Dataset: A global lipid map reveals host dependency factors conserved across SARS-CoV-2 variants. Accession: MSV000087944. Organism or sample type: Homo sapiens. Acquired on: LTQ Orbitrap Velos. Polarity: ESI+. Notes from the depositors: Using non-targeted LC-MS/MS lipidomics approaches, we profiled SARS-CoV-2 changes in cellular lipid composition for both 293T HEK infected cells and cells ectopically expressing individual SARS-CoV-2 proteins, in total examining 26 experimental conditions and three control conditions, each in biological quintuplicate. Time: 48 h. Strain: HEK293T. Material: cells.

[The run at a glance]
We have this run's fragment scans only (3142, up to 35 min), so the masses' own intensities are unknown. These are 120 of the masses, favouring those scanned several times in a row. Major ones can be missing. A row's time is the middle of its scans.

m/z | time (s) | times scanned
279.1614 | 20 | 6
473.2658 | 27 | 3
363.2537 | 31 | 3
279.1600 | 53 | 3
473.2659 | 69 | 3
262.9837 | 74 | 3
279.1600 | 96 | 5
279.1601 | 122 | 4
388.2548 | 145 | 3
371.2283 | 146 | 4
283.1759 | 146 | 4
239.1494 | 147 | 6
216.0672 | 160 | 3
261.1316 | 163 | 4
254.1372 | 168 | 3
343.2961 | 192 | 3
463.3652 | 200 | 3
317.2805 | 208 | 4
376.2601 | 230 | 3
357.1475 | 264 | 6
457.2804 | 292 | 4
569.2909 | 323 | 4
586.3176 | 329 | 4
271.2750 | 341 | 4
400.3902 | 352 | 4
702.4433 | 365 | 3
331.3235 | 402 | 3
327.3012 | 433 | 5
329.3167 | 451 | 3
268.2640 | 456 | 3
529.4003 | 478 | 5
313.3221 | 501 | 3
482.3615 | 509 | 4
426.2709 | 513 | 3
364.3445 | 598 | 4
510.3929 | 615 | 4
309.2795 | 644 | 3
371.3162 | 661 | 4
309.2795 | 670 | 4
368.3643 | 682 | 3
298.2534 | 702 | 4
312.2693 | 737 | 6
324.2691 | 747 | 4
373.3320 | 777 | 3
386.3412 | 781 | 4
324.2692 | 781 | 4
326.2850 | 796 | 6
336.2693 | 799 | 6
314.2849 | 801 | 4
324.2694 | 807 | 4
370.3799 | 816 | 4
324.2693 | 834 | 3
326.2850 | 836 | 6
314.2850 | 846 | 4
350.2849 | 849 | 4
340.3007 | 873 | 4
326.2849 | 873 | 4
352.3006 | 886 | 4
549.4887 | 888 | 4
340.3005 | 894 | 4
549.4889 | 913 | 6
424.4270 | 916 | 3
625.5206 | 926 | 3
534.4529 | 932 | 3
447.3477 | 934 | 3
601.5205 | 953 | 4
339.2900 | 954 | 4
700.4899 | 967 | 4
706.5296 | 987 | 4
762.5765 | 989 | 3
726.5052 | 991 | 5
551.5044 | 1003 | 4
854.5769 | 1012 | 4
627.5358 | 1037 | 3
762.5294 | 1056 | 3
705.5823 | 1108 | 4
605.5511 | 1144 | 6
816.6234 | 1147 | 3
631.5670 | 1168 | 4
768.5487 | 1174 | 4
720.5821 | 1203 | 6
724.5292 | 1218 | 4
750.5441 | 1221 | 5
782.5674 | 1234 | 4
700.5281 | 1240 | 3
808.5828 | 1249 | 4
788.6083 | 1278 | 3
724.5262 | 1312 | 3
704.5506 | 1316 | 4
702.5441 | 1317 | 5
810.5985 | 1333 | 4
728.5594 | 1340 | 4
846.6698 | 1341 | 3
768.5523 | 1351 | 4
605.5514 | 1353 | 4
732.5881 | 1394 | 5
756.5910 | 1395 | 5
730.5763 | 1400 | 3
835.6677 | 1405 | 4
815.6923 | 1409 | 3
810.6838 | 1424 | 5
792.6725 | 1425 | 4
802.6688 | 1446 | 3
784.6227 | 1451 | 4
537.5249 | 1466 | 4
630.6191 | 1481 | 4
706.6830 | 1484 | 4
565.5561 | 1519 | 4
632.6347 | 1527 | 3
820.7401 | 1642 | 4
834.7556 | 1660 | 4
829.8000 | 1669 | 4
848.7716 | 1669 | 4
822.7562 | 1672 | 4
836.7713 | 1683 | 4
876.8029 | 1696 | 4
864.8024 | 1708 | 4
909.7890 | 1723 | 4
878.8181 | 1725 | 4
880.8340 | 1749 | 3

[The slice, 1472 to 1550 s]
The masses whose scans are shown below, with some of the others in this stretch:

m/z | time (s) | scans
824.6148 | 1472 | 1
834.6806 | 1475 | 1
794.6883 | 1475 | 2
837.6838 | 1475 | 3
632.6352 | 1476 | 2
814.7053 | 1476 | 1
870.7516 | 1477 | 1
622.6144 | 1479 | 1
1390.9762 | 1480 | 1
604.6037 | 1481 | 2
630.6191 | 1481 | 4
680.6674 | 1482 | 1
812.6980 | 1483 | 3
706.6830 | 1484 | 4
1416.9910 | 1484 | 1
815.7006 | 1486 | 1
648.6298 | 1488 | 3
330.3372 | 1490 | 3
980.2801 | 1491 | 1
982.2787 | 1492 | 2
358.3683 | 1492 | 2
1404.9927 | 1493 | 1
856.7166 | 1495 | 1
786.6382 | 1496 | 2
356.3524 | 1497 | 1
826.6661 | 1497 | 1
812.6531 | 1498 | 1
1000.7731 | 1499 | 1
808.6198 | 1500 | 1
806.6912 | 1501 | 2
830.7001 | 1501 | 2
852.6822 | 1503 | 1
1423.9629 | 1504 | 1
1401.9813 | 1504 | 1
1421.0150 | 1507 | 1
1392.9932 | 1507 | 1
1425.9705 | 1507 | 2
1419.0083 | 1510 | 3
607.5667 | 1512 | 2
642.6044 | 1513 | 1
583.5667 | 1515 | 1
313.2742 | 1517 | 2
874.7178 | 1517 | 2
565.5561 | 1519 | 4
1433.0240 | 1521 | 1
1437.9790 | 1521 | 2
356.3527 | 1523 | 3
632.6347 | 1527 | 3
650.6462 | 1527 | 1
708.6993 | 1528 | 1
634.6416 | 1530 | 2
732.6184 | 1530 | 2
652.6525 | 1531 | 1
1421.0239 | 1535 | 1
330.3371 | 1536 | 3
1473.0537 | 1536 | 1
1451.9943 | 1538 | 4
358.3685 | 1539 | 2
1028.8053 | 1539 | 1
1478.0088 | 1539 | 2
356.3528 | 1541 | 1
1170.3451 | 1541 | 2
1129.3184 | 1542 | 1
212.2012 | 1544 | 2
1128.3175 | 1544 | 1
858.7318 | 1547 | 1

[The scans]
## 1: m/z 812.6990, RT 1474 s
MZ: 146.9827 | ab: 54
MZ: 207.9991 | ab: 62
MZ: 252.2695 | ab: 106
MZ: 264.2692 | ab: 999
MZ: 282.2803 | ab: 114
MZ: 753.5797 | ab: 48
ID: hexosylceramide; HexCer 18:1;O2/24:0; C48H93NO8; [M+H]+.
Peaks: m/z 252.2695 C17H34N+; m/z 264.2692 C18H34N+; m/z 282.2803 C18H36NO+

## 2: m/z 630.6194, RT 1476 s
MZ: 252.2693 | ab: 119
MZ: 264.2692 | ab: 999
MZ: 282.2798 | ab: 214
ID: Level 3: Cer 18:1;O2/24:1 | C42H81NO3 | [M+H-H2O]+.
Peaks: m/z 252.2693 C17H34N+; m/z 264.2692 C18H34N+; m/z 282.2798 C18H36NO+

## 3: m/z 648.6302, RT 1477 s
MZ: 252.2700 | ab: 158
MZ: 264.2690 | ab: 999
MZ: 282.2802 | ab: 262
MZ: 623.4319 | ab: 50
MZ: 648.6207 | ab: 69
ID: Cer 18:1;O2/24:1, C42H81NO3, [M+H]+; ceramide by its class-specific fragments. Double-bond positions are not determined.
Peaks: m/z 252.2700 C17H34N+; m/z 264.2690 C18H34N+; m/z 282.2802 C18H36NO+

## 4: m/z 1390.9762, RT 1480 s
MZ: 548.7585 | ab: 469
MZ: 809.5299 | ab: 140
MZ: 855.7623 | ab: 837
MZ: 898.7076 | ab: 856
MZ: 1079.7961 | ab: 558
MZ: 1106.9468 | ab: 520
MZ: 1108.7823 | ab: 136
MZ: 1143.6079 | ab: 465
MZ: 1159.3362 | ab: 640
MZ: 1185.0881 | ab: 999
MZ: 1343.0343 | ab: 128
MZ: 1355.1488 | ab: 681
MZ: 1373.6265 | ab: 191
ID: Ion formula probably C75H142NO17P2+. This scan alone may not settle the call.

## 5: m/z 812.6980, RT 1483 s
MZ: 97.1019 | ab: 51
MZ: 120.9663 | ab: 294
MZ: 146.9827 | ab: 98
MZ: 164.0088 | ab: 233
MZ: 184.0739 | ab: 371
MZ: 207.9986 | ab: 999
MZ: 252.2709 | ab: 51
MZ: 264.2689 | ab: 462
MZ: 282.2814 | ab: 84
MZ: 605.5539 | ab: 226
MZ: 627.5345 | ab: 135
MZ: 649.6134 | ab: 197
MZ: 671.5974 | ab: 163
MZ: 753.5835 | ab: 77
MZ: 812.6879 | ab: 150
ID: Fragments are those of a hexosylceramide. Mass fits HexCer 18:1;O2/24:0, C48H93NO8, as [M+H]+. Double-bond positions are not determined.
Peaks: m/z 97.1019 C7H13+; m/z 264.2689 C18H34N+; m/z 605.5539 C39H73O4+; m/z 649.6134 C42H81O4+

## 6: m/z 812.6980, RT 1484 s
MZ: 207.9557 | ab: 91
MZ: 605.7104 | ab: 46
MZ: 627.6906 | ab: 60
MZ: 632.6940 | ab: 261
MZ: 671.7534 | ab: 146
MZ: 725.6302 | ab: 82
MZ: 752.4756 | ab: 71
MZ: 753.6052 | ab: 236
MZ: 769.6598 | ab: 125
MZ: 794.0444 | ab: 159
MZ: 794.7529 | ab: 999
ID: Composition C48H94NO8+; not identified further. This scan alone may not settle the call. Some main peaks are unassigned, so the spectrum may be mixed.

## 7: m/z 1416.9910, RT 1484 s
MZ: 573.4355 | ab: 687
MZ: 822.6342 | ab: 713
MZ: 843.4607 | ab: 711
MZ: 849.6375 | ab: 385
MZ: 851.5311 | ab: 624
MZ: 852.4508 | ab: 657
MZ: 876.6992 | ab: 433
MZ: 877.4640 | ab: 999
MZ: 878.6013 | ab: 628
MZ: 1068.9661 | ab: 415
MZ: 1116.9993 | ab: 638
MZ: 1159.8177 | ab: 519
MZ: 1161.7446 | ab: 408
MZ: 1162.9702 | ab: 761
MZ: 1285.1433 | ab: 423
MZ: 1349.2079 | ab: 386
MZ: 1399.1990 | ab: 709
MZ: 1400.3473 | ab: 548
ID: Ion formula probably C77H144NO17P2+. Some main peaks are unassigned, so the spectrum may be mixed.

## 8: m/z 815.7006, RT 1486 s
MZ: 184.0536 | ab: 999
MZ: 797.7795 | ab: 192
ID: Ion formula probably C47H96N2O6P+.

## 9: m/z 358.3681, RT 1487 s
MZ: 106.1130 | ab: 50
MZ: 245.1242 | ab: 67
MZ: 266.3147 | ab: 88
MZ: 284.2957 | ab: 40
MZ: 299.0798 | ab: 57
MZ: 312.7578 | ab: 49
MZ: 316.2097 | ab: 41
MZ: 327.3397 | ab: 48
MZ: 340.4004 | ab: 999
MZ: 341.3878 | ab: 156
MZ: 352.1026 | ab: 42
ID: Ion formula probably C22H48NO2+. Some main peaks are unassigned, so the spectrum may be mixed.

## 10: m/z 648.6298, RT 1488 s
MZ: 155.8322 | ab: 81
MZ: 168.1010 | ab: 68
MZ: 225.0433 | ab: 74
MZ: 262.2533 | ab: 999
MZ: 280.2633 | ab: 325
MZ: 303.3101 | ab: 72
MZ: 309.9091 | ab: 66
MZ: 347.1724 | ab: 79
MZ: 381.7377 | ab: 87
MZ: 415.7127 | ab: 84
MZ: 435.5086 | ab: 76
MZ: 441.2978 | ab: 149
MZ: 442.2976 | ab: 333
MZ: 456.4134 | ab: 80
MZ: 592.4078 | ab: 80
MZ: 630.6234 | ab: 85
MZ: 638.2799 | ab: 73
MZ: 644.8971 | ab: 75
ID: Ion C42H82NO3+, likely [M+H]+ of C42H81NO3; structure open. Confidence 1.00.
Peaks: m/z 262.2533 C18H32N+; m/z 280.2633 C18H34NO+

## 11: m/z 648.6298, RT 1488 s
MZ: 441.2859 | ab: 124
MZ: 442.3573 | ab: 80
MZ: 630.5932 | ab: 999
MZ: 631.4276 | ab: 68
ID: Ion formula probably C42H82NO3+.

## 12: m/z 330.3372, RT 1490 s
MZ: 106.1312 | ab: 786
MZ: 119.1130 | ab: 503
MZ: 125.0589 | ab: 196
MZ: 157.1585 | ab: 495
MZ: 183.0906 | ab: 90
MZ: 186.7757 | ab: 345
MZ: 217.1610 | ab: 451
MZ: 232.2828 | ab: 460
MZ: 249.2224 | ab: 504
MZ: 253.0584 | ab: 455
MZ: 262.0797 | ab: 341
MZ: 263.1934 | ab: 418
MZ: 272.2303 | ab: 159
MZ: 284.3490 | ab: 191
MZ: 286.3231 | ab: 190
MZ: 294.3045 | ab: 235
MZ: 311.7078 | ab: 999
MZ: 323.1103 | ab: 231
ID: Composition C20H44NO2+; not identified further. Some main peaks are unassigned, so the spectrum may be mixed.

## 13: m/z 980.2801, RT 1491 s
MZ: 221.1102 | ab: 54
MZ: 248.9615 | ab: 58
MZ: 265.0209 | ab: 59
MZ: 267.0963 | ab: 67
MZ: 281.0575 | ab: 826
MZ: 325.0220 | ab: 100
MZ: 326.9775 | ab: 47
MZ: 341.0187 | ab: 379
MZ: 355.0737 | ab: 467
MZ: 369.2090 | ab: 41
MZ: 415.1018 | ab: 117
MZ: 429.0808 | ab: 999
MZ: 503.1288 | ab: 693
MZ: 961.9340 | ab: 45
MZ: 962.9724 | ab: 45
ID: Reads as siloxane background ion. This scan alone may not settle the call. Confidence 0.93.

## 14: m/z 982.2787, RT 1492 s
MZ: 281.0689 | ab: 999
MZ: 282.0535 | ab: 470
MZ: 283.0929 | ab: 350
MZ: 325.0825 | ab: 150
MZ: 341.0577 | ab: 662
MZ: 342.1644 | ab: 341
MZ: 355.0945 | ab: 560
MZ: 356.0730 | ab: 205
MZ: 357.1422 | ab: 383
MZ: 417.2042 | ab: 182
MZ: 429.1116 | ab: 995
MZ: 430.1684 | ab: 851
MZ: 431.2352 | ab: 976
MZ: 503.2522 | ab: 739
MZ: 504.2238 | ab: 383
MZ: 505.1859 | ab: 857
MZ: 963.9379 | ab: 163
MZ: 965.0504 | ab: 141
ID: Reads as siloxane background ion. This scan alone may not settle the call. Confidence 0.93.

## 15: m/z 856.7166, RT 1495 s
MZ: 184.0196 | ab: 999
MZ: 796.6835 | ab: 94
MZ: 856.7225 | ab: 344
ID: Ion formula probably C50H99NO7P+. This scan alone may not settle the call. Some main peaks are unassigned, so the spectrum may be mixed.

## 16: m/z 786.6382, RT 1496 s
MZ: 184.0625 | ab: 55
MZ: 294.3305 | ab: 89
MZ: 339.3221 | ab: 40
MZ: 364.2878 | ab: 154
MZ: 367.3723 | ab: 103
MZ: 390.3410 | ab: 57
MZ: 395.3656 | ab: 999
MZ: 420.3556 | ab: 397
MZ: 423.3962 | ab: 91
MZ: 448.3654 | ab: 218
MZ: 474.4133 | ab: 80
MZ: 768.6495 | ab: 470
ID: Composition C45H89NO7P+; not identified further. This scan alone may not settle the call.

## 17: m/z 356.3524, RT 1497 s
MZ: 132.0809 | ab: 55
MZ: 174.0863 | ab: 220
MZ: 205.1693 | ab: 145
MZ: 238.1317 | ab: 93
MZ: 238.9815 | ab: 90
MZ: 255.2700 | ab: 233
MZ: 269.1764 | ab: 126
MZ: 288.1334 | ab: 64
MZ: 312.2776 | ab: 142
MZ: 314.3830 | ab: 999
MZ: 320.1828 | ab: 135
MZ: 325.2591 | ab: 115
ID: Ion formula probably C22H46NO2+. Some main peaks are unassigned, so the spectrum may be mixed.

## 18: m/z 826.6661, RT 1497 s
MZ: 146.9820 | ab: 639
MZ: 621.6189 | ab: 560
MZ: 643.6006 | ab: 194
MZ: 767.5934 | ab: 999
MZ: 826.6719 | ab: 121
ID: Ion C46H94NNaO7P+, likely [M+Na]+ of C46H94NO7P; structure open. Confidence 0.78.
Peaks: m/z 146.9820 C2H5NaO4P+; m/z 621.6189 C41H81O3+; m/z 643.6006 C41H80NaO3+; m/z 767.5934 C43H85NaO7P+ (C3H9N lost); m/z 826.6719 C46H94NNaO7P+ (precursor)

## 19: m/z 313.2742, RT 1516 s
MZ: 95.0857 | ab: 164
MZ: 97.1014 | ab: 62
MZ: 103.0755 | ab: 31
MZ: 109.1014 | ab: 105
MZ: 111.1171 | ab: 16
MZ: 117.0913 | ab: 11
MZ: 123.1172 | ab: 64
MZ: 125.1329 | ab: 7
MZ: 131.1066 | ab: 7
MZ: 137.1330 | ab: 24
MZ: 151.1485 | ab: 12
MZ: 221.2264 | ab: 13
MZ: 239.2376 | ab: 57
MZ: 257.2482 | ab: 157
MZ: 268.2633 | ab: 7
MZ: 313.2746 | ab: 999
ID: Composition C19H37O3+; not identified further. Confidence 1.00.
Peaks: m/z 95.0857 C7H11+; m/z 97.1014 C7H13+; m/z 103.0755 C5H11O2+; m/z 109.1014 C8H13+; m/z 111.1171 C8H15+; m/z 117.0913 C6H13O2+; m/z 123.1172 C9H15+; m/z 125.1329 C9H17+; m/z 131.1066 C7H15O2+; m/z 137.1330 C10H17+; m/z 151.1485 C11H19+; m/z 221.2264 C16H29+ (C3H8O3 lost); m/z 239.2376 C16H31O+ (C3H6O2 lost); m/z 257.2482 C16H33O2+ (C3H4O lost); m/z 313.2746 C19H37O3+ (precursor)

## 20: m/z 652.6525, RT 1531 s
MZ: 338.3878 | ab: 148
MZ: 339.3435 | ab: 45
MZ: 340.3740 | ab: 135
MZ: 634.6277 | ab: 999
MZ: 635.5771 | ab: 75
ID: Ion formula probably C42H84NO3+. The selected precursor is its M+2 isotope peak. Confidence 0.80.

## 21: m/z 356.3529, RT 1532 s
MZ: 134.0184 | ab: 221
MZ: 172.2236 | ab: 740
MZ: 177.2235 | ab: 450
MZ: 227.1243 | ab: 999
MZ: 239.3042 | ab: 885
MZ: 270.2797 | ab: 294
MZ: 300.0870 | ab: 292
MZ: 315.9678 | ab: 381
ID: Composition C22H46NO2+; not identified further. Some main peaks are unassigned, so the spectrum may be mixed.

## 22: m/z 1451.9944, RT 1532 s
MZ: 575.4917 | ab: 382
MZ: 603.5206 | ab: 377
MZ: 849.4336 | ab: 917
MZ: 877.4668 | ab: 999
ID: Ion formula probably C79H146NaO17P2+. This scan alone may not settle the call. Some main peaks are unassigned, so the spectrum may be mixed.

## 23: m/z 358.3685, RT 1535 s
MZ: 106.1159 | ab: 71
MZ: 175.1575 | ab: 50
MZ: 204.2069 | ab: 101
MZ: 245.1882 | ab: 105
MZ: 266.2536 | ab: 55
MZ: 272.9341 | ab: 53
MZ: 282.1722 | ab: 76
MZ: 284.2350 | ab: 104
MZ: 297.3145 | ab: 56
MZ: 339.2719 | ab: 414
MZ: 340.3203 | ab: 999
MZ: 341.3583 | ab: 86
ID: Composition C22H48NO2+; not identified further. Some main peaks are unassigned, so the spectrum may be mixed.

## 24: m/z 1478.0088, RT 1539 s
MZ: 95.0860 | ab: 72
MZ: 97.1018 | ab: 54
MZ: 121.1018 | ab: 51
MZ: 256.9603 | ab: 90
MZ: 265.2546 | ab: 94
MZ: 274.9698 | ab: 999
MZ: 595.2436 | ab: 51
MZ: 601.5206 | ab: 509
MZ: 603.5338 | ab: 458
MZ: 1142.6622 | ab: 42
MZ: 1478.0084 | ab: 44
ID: A weak lead: CL 72:5, C81H148O17P2, [M+Na]+. Another ion of the same compound would help confirm this. Confidence 0.69.
Peaks: m/z 95.0860 C7H11+; m/z 97.1018 C7H13+; m/z 121.1018 C9H13+; m/z 274.9698 C3H10NaO9P2+; m/z 1478.0084 C81H148NaO17P2+ (precursor)

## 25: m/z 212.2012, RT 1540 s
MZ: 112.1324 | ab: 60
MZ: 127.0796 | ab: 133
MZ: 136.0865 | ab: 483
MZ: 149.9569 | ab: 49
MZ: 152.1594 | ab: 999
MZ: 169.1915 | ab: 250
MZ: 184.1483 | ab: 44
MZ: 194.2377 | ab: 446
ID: Ion formula probably C13H26NO+. Some main peaks are unassigned, so the spectrum may be mixed.

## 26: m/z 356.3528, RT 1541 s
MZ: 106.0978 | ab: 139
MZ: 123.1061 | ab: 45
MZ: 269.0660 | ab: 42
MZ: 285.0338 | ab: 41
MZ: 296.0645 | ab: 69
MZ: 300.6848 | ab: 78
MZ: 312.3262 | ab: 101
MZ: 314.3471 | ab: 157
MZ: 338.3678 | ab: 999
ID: Composition C22H46NO2+; not identified further. Some main peaks are unassigned, so the spectrum may be mixed.

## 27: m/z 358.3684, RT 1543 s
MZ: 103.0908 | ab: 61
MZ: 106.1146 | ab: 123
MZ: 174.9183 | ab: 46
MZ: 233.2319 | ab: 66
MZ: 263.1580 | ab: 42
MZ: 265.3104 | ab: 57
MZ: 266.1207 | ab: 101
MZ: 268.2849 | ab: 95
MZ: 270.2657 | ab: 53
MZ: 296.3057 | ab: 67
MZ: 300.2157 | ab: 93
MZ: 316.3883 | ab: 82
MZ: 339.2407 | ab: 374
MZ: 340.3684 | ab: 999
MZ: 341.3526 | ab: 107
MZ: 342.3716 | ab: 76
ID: Ion formula probably C22H48NO2+. Some main peaks are unassigned, so the spectrum may be mixed.

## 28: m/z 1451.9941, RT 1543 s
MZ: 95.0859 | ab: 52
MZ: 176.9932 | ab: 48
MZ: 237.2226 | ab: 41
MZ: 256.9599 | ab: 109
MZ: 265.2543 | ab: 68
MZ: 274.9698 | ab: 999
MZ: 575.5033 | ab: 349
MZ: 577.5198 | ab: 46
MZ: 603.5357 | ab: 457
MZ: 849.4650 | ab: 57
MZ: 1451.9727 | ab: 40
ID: Ion C79H146NaO17P2+, likely [M+Na]+ of C79H146O17P2; structure open. Confidence 0.76.
Peaks: m/z 95.0859 C7H11+; m/z 176.9932 C3H7NaO5P+; m/z 237.2226 C16H29O+; m/z 256.9599 C3H8NaO8P2+; m/z 274.9698 C3H10NaO9P2+

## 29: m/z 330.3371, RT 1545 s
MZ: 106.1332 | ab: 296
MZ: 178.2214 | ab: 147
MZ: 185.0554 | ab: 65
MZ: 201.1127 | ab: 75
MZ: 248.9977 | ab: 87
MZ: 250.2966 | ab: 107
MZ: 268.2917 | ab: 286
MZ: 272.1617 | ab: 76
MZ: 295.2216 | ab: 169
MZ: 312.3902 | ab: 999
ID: Ion formula probably C20H44NO2+. Some main peaks are unassigned, so the spectrum may be mixed.

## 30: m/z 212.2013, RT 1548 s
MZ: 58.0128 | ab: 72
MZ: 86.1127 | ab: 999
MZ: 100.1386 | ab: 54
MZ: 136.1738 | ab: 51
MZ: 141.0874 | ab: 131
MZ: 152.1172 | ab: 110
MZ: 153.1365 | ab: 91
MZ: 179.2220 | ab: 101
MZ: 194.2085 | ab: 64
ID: Ion formula probably C13H26NO+. Some main peaks are unassigned, so the spectrum may be mixed.

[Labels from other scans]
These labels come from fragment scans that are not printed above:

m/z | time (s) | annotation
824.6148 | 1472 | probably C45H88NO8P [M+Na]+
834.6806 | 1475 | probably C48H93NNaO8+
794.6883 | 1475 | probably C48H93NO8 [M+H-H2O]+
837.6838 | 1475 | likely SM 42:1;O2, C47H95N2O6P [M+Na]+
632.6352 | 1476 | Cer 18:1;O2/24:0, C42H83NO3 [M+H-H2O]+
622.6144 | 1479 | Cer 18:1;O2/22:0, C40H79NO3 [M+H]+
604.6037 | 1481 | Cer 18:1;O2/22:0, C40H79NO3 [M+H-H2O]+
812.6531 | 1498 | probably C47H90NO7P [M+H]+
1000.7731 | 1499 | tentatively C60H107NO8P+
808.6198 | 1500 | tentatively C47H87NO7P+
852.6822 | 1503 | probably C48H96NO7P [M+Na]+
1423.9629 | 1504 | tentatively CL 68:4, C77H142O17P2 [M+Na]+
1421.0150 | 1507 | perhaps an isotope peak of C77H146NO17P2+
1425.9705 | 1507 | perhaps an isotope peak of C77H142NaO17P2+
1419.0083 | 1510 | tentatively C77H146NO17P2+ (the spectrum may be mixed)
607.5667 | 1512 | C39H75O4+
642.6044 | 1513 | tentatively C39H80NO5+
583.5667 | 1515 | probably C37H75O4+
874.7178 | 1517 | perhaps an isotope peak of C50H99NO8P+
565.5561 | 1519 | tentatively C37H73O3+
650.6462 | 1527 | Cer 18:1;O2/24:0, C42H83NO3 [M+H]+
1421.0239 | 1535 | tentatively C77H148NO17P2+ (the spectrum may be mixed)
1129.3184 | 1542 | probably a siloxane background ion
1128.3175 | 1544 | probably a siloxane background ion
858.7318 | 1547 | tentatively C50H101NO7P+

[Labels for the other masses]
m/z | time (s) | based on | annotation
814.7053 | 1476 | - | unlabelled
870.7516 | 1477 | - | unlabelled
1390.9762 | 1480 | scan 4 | tentatively C75H142NO17P2+
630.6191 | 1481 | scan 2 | Cer 18:1;O2/24:1, C42H81NO3 [M+H-H2O]+
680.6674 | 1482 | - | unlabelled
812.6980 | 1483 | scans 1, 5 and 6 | HexCer 18:1;O2/24:0, C48H93NO8 [M+H]+
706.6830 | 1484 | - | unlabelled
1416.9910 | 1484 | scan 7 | tentatively C77H144NO17P2+ (the spectrum may be mixed)
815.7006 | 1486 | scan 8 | tentatively C47H96N2O6P+
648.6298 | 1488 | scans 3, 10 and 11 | Cer 18:1;O2/24:1, C42H81NO3 [M+H]+
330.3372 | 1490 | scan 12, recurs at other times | probably C20H44NO2+ (the spectrum may be mixed) (perhaps background, or a peak's tail)
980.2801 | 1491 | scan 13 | probably a siloxane background ion
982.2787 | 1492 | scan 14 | probably a siloxane background ion
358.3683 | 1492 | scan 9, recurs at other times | tentatively C22H48NO2+ (the spectrum may be mixed) (perhaps background, or a peak's tail)
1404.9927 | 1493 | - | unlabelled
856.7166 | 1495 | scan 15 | tentatively C50H99NO7P+ (the spectrum may be mixed)
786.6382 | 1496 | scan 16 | probably C45H89NO7P+
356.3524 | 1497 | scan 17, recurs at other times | tentatively C22H46NO2+ (the spectrum may be mixed) (perhaps background, or a peak's tail)
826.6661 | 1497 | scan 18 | probably C46H94NO7P [M+Na]+
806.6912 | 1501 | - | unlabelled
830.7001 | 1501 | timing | probably [M+H]+ of the molecule that gives 852.6822 (C48H96NO7P)
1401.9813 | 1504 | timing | probably [M+H]+ of the molecule that gives 1423.9629 (tentatively CL 68:4)
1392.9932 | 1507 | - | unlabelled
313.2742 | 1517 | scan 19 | C19H37O3+
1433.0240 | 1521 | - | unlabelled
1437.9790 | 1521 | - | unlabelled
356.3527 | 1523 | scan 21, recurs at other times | probably C22H46NO2+ (the spectrum may be mixed) (perhaps background, or a peak's tail)
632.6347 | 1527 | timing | probably [M+H-H2O]+ of the molecule that gives 650.6462 (Cer 18:1;O2/24:0)
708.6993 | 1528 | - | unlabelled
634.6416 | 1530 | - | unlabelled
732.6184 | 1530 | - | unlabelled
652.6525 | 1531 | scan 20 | perhaps an isotope peak of C42H84NO3+
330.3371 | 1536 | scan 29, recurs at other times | tentatively C20H44NO2+ (the spectrum may be mixed) (perhaps background, or a peak's tail)
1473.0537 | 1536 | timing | probably [M+NH4]+ of the molecule that gives 1478.0088 (tentatively CL 72:5)
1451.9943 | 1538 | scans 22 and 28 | probably C79H146O17P2 [M+Na]+
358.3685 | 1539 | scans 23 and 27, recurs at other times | probably C22H48NO2+ (the spectrum may be mixed) (perhaps background, or a peak's tail)
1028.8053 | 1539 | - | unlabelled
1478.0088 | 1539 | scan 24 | tentatively CL 72:5, C81H148O17P2 [M+Na]+
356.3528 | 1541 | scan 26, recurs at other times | probably C22H46NO2+ (the spectrum may be mixed) (perhaps background, or a peak's tail)
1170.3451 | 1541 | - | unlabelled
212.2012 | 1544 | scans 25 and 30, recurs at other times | tentatively C13H26NO+ (the spectrum may be mixed) (perhaps background, or a peak's tail)

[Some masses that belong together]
- At 1503 s, 2 masses probably come from one molecule, C48H96NO7P: 852.6822 [M+Na]+ and 830.7001 [M+H]+.
- At 1504 s, 2 masses probably come from one molecule, tentatively CL 68:4 (C77H142O17P2): 1423.9629 [M+Na]+ and 1401.9813 [M+H]+.
- At 1527 s, 2 masses probably come from one molecule, Cer 18:1;O2/24:0 (C42H83NO3): 650.6462 [M+H]+ and 632.6347 [M+H-H2O]+.
- At 1539 s, 2 masses probably come from one molecule, tentatively CL 72:5 (C81H148O17P2): 1478.0088 [M+Na]+ and 1473.0537 [M+NH4]+.